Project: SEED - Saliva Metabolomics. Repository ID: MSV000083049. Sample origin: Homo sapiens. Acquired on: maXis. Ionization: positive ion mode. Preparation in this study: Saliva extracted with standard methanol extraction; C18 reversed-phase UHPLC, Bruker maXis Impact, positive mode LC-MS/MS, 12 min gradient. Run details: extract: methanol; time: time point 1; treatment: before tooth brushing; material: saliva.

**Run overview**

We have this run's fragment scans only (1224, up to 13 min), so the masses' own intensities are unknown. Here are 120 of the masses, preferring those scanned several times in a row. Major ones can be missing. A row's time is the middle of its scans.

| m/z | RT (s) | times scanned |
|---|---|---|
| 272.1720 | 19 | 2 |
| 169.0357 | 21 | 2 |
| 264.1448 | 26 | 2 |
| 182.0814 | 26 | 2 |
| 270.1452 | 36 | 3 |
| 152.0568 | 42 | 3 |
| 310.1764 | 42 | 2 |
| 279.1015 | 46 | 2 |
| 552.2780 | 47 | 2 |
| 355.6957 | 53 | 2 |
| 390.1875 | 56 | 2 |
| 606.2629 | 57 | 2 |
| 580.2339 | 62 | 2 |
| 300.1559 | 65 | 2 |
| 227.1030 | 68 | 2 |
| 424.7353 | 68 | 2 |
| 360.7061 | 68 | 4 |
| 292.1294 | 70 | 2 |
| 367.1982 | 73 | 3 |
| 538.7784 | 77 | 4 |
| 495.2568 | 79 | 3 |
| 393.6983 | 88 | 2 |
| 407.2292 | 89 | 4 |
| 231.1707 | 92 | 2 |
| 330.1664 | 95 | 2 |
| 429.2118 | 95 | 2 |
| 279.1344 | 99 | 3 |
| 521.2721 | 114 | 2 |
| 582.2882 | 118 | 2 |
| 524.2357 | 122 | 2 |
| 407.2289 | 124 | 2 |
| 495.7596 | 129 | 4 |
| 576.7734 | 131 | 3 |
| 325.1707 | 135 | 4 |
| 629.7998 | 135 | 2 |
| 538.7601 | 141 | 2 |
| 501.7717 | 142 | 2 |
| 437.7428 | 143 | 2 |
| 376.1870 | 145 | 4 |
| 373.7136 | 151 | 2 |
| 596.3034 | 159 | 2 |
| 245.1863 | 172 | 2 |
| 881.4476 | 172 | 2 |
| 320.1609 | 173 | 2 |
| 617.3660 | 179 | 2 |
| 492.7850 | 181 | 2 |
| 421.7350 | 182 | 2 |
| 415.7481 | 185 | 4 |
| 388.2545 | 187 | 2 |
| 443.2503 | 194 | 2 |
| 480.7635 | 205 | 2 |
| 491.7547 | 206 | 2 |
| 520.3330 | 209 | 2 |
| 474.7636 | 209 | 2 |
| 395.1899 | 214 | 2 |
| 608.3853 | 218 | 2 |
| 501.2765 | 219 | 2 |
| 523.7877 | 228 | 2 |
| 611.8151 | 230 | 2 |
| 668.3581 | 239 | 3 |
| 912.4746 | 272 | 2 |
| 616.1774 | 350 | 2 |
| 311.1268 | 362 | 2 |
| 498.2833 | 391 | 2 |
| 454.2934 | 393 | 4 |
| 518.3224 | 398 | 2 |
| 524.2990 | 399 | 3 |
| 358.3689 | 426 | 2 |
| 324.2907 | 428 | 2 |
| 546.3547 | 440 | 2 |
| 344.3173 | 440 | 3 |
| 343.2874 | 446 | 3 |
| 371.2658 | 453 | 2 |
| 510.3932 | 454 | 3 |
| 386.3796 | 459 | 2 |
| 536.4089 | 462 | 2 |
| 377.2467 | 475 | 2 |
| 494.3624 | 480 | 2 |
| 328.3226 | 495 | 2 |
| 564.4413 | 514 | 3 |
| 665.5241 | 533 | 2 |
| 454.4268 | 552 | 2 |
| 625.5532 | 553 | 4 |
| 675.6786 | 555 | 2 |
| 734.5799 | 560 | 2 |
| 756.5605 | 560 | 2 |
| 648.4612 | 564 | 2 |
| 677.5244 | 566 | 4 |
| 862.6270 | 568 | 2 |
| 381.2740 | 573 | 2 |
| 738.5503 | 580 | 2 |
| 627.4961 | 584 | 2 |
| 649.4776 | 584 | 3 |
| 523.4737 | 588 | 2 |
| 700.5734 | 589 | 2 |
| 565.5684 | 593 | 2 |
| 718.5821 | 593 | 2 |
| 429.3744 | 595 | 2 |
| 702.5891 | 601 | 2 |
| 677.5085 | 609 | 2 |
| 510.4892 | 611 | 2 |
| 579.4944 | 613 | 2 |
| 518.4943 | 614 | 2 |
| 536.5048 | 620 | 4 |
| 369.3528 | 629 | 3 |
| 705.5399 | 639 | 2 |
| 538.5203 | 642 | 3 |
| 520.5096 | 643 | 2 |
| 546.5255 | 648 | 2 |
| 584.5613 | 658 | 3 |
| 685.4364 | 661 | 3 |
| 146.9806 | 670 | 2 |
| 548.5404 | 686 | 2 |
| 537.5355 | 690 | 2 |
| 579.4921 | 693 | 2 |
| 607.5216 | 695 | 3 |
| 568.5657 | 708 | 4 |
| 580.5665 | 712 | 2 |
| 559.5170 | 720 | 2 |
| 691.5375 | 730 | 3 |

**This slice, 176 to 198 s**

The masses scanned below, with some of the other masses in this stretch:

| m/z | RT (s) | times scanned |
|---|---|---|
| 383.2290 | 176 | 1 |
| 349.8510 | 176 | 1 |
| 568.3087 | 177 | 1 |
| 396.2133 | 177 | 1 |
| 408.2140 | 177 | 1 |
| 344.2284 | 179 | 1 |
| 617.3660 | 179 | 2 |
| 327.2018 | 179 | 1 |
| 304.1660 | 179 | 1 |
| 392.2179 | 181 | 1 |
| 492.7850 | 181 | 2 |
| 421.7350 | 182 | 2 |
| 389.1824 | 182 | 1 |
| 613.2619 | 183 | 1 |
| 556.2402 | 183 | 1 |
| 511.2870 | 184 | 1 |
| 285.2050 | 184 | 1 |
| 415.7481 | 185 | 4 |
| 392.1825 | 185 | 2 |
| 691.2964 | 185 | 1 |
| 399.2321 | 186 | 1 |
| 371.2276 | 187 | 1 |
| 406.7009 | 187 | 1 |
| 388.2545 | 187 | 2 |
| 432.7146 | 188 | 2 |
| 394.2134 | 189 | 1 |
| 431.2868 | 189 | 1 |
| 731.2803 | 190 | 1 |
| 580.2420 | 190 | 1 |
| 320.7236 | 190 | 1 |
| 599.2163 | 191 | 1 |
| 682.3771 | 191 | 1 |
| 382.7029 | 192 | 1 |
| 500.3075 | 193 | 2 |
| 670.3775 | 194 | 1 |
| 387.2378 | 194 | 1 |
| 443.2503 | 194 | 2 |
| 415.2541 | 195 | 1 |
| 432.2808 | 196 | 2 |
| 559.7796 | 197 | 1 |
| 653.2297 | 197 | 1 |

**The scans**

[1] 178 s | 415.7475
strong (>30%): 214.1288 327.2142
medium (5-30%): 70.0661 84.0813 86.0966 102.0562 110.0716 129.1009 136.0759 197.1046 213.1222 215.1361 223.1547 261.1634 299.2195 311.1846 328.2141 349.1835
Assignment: Low-mass fragments fit 110.0716 C5H8N3+, 86.0966 C5H12N+, 84.0813 C5H10N+, 70.0661 C4H8N+. Possible markers: 110.0716 (histidine immonium), 70.0661 (proline immonium).

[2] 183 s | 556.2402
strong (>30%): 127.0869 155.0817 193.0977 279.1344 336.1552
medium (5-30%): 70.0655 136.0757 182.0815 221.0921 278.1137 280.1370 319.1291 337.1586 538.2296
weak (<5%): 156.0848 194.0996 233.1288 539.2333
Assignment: Peaks explained: 279.1344 C14H19N2O4+, 155.0817 C7H11N2O2+. C27H34N5O8+; most likely C27H33N5O8 as [M+H]+. No structure assigned.
Chance of each structure for C27H33N5O8 [M+H]+: NCC(=O)NC(Cc1ccc(O)cc1)C(=O)NCC(=O)N1CCCC1C(=O)NC(Cc1ccc(O)cc1)C(=O)O (in silico) (21%); other (79%)

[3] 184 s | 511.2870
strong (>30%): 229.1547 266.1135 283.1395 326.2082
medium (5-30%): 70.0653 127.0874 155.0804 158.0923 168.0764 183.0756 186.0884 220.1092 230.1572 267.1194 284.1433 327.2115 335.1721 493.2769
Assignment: C23H39N6O7+; most likely C23H38N6O7 as [M+H]+. No structure assigned. Class: Polypeptides.

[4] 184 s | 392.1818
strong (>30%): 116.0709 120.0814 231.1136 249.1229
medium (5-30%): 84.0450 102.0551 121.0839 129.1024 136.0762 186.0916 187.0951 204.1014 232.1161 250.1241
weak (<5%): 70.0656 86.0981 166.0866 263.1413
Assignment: Fragment formulas: 231.1136 C13H15N2O2+, 186.0916 C12H12NO+, 136.0762 C8H10NO+, 129.1024 C6H13N2O+, 120.0814 C8H10N+, 116.0709 C5H10NO2+. Likely Glu-Phe-Pro, NC(CCC(=O)O)C(=O)NC(Cc1ccccc1)C(=O)N1CCCC1C(=O)O or a close isomer (C19H25N3O6, [M+H]+). Class: Carboxylic acids and derivatives.

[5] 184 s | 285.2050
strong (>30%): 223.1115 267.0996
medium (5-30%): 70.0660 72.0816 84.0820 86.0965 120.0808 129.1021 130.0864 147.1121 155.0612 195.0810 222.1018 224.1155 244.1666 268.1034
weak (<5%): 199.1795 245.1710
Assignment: Low-mass fragments fit 120.0808 C8H10N+, 86.0965 C5H12N+, 72.0816 C4H10N+, 70.0660 C4H8N+. Possible markers: 86.0965 (leucine or isoleucine immonium).

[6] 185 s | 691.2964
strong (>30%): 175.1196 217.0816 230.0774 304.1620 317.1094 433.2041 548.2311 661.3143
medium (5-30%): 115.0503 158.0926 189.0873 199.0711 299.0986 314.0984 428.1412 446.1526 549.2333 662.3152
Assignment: Low-mass fragments fit 158.0926 C6H12N3O2+, 115.0503 C4H7N2O2+.

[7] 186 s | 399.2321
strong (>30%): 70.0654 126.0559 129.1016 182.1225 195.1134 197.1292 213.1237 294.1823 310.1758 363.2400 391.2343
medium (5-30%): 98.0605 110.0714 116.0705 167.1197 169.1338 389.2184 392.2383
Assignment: Low-mass fragments fit 126.0559 C6H8NO2+, 116.0705 C5H10NO2+, 110.0714 C5H8N3+, 98.0605 C5H8NO+, 70.0654 C4H8N+. Possible markers: 110.0714 (histidine immonium), 70.0654 (proline immonium).

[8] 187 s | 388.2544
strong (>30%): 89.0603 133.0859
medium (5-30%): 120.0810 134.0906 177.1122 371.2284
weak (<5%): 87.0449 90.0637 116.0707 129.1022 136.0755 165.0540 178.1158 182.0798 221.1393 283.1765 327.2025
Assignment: Neutral losses: NH3 to 371.2284. Assigned product ions: 371.2284 C16H35O9+, 177.1122 C8H17O4+, 133.0859 C6H13O3+, 89.0603 C4H9O2+. Likely Octaethylene glycol, OCCOCCOCCOCCOCCOCCOCCOCCO (C16H34O9, [M+NH4]+).
Chance of each structure for C16H34O9 [M+NH4]+: Octaethylene glycol, OCCOCCOCCOCCOCCOCCOCCOCCO (86%); other (14%)

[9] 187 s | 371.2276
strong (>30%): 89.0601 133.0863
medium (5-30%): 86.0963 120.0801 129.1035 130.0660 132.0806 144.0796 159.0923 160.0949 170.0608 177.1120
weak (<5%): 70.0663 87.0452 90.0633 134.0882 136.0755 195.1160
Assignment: Elutes with scan 8, and together they fit one molecule, C16H34O9, as [M+NH4]+ there and [M+H]+ here. Tentatively Octaethylene glycol, OCCOCCOCCOCCOCCOCCOCCOCCO (C16H34O9, [M+H]+). Another ion of the same compound would help confirm this.

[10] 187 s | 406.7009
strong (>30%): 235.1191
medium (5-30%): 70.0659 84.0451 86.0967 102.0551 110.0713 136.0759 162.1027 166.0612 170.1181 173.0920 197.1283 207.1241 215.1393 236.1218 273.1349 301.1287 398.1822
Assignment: Low-mass fragments fit 173.0920 C7H13N2O3+, 110.0713 C5H8N3+, 102.0551 C4H8NO2+, 86.0967 C5H12N+, 84.0451 C4H6NO+. Possible markers: 110.0713 (histidine immonium), 86.0967 (leucine or isoleucine immonium).

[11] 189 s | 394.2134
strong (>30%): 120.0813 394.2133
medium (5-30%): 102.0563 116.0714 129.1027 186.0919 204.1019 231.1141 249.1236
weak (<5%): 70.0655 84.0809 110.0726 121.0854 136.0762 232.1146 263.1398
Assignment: Fragment formulas: 120.0813 C8H10N+, 116.0714 C5H10NO2+. Formula C23H27N3O3 ([M+H]+), rings plus double bonds: 12. No structure assigned.

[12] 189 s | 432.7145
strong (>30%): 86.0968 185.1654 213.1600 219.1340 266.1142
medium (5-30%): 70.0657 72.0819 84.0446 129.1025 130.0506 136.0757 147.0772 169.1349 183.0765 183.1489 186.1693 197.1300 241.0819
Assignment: Low-mass fragments fit 147.0772 C5H11N2O3+, 130.0506 C5H8NO3+, 129.1025 C6H13N2O+, 86.0968 C5H12N+, 70.0657 C4H8N+. Possible markers: 86.0968 (leucine or isoleucine immonium), 70.0657 (proline immonium).

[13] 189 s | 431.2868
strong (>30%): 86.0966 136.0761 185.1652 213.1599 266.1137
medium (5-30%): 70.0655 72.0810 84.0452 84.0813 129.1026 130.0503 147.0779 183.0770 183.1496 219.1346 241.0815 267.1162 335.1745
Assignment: Low-mass fragments fit 136.0761 C8H10NO+, 130.0503 C5H8NO3+, 129.1026 C6H13N2O+, 86.0966 C5H12N+, 70.0655 C4H8N+. Possible markers: 136.0761 (tyrosine immonium), 86.0966 (leucine or isoleucine immonium), 70.0655 (proline immonium). Candidate ion formulas, none certain: C20H39N4O6+, score 0.11.

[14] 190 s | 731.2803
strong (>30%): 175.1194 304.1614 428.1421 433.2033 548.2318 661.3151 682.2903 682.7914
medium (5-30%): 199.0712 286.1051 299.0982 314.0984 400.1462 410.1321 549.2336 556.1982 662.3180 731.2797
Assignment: Not annotated.

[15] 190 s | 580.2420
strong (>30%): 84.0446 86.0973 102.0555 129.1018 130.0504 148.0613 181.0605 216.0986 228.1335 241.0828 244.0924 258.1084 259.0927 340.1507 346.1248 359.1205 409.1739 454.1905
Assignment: Low-mass fragments fit 130.0504 C5H8NO3+, 102.0555 C4H8NO2+, 86.0973 C5H12N+, 84.0446 C4H6NO+. Possible markers: 86.0973 (leucine or isoleucine immonium), 84.0446 (glutamate or glutamine fragment).

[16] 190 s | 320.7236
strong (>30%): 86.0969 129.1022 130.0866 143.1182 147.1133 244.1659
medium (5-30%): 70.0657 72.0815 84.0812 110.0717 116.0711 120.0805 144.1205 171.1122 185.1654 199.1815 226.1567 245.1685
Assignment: Low-mass fragments fit 110.0717 C5H8N3+, 86.0969 C5H12N+, 84.0812 C5H10N+, 72.0815 C4H10N+, 70.0657 C4H8N+. Possible markers: 86.0969 (leucine or isoleucine immonium), 84.0812 (lysine or pipecolate immonium), 70.0657 (proline immonium).

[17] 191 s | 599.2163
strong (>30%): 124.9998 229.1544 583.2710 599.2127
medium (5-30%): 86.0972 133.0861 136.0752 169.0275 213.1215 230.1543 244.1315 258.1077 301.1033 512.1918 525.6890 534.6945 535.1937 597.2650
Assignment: Low-mass fragments fit 86.0972 C5H12N+. Possible markers: 86.0972 (leucine or isoleucine immonium).

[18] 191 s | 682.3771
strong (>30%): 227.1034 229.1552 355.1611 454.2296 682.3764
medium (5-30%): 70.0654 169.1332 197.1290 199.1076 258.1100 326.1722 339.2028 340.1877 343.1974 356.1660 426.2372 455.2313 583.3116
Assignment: Low-mass fragments fit 70.0654 C4H8N+. Possible markers: 70.0654 (proline immonium).

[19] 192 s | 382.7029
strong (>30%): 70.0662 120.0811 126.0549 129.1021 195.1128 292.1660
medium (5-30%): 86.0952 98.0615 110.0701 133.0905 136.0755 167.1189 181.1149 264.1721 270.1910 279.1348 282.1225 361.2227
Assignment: Low-mass fragments fit 167.1189 C9H15N2O+, 120.0811 C8H10N+. Possible markers: 120.0811 (phenylalanine immonium).

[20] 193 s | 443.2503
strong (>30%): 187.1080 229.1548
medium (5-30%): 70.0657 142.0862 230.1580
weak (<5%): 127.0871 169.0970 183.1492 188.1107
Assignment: Assigned ions: 229.1548 C11H21N2O3+, 187.1080 C8H15N2O3+, 70.0657 C4H8N+. C20H35N4O7+; most likely C20H34N4O7 as [M+H]+. No structure assigned.
Chance of each structure for C20H34N4O7 [M+H]+: CC(C)CC(NC(=O)C1CCCN1C(=O)C(NC(=O)C(N)CC(=O)O)C(C)C)C(=O)O (in silico) (7%); CCC(C)C(NC(=O)C1CCCN1C(=O)C(NC(=O)C(N)CC(=O)O)C(C)C)C(=O)O (in silico) (4%); other (89%)

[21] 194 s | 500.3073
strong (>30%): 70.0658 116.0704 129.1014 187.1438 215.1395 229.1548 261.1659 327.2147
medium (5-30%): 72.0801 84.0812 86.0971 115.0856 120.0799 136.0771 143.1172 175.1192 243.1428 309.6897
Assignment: C23H42N5O7+; most likely C23H41N5O7 as [M+H]+. No structure assigned. A better scan would help confirm this.

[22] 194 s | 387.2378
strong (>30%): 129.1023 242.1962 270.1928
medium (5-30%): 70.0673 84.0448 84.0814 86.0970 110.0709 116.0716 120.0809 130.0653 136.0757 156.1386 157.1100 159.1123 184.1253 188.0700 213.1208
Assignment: Low-mass fragments fit 130.0653 C9H8N+, 120.0809 C8H10N+, 86.0970 C5H12N+, 84.0814 C5H10N+, 84.0448 C4H6NO+. Possible markers: 120.0809 (phenylalanine immonium), 86.0970 (leucine or isoleucine immonium), 84.0814 (lysine or pipecolate immonium).

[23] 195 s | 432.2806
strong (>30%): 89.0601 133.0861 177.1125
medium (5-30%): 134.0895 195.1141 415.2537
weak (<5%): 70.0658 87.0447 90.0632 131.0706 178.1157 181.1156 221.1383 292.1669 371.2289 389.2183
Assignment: Neutral losses: NH3 to 415.2537. Fragments: 415.2537 C18H39O10+, 221.1383 C10H21O5+, 177.1125 C8H17O4+, 133.0861 C6H13O3+, 89.0601 C4H9O2+, 87.0447 C4H7O2+. Likely Nonaethylene glycol, OCCOCCOCCOCCOCCOCCOCCOCCOCCO (C18H38O10, [M+NH4]+). Class: Organooxygen compounds.
Chance of each structure for C18H38O10 [M+NH4]+: Nonaethylene glycol, OCCOCCOCCOCCOCCOCCOCCOCCOCCO (87%); other (13%)

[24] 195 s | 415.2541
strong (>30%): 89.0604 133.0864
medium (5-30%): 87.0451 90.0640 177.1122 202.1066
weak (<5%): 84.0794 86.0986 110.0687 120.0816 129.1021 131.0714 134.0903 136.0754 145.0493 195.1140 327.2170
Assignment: Comes out with scan 23, and together they fit one molecule, C18H38O10, as [M+NH4]+ there and [M+H]+ here. Fragment formulas: 177.1122 C8H17O4+, 133.0864 C6H13O3+, 89.0604 C4H9O2+, 87.0451 C4H7O2+. Likely Nonaethylene glycol, OCCOCCOCCOCCOCCOCCOCCOCCOCCO (C18H38O10, [M+H]+). Class: Organooxygen compounds.
Chance of each structure for C18H38O10 [M+H]+: Nonaethylene glycol, OCCOCCOCCOCCOCCOCCOCCOCCOCCO (89%); other (11%)

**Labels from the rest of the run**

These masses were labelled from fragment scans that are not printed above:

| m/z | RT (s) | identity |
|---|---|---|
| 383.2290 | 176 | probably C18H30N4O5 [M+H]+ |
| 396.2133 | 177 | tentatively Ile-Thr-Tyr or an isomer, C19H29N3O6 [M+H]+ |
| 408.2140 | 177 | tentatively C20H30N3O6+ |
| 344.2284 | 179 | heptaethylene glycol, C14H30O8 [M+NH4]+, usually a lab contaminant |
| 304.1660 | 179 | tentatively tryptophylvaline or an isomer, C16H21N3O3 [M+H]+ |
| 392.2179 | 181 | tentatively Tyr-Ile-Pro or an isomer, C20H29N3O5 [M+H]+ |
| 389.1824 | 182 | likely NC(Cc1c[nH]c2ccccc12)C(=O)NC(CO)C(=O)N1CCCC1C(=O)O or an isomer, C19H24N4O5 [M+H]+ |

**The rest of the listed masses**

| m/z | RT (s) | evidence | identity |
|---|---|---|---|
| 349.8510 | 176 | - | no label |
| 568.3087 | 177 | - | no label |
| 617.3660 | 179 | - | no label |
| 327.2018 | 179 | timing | probably [M+H]+ of the molecule that gives 344.2284 (heptaethylene glycol), usually a lab contaminant |
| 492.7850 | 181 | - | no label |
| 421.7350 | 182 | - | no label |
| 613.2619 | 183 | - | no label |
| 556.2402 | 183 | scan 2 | probably C27H33N5O8 [M+H]+ |
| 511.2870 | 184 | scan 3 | probably C23H38N6O7 [M+H]+ |
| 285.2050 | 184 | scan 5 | no label |
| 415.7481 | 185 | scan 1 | no label |
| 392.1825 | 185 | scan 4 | likely Glu-Phe-Pro or an isomer, C19H25N3O6 [M+H]+ |
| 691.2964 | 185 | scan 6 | no label |
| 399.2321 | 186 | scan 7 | no label |
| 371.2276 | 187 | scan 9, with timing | probably [M+H]+ of the molecule that gives 388.2545 (likely Octaethylene glycol), usually a lab contaminant |
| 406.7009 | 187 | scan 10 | no label |
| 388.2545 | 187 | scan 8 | likely Octaethylene glycol, C16H34O9 [M+NH4]+, usually a lab contaminant |
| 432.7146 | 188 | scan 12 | no label |
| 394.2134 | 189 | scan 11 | probably C23H27N3O3 [M+H]+ |
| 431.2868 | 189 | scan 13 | no label |
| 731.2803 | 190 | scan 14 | no label |
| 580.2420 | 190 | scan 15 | no label |
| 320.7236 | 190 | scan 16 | no label |
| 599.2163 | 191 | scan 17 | no label |
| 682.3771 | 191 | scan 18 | no label |
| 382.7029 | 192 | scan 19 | no label |
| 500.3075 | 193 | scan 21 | probably C23H41N5O7 [M+H]+ |
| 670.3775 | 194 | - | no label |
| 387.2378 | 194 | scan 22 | no label |
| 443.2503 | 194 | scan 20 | probably C20H34N4O7 [M+H]+ |
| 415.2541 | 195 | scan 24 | likely Nonaethylene glycol, C18H38O10 [M+H]+, usually a lab contaminant |
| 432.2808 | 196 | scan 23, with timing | probably [M+NH4]+ of the molecule that gives 415.2541 (likely Nonaethylene glycol), usually a lab contaminant |
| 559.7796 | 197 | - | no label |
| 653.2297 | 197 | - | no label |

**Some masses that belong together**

- At 179 s, 2 masses probably come from one molecule, heptaethylene glycol (C14H30O8), usually a lab contaminant: 344.2284 [M+NH4]+ and 327.2018 [M+H]+.
- At 187 s, 2 masses probably come from one molecule, likely Octaethylene glycol (C16H34O9), usually a lab contaminant: 388.2545 [M+NH4]+ and 371.2276 [M+H]+.
- At 195 s, 2 masses probably come from one molecule, likely Nonaethylene glycol (C18H38O10), usually a lab contaminant: 415.2541 [M+H]+ and 432.2808 [M+NH4]+.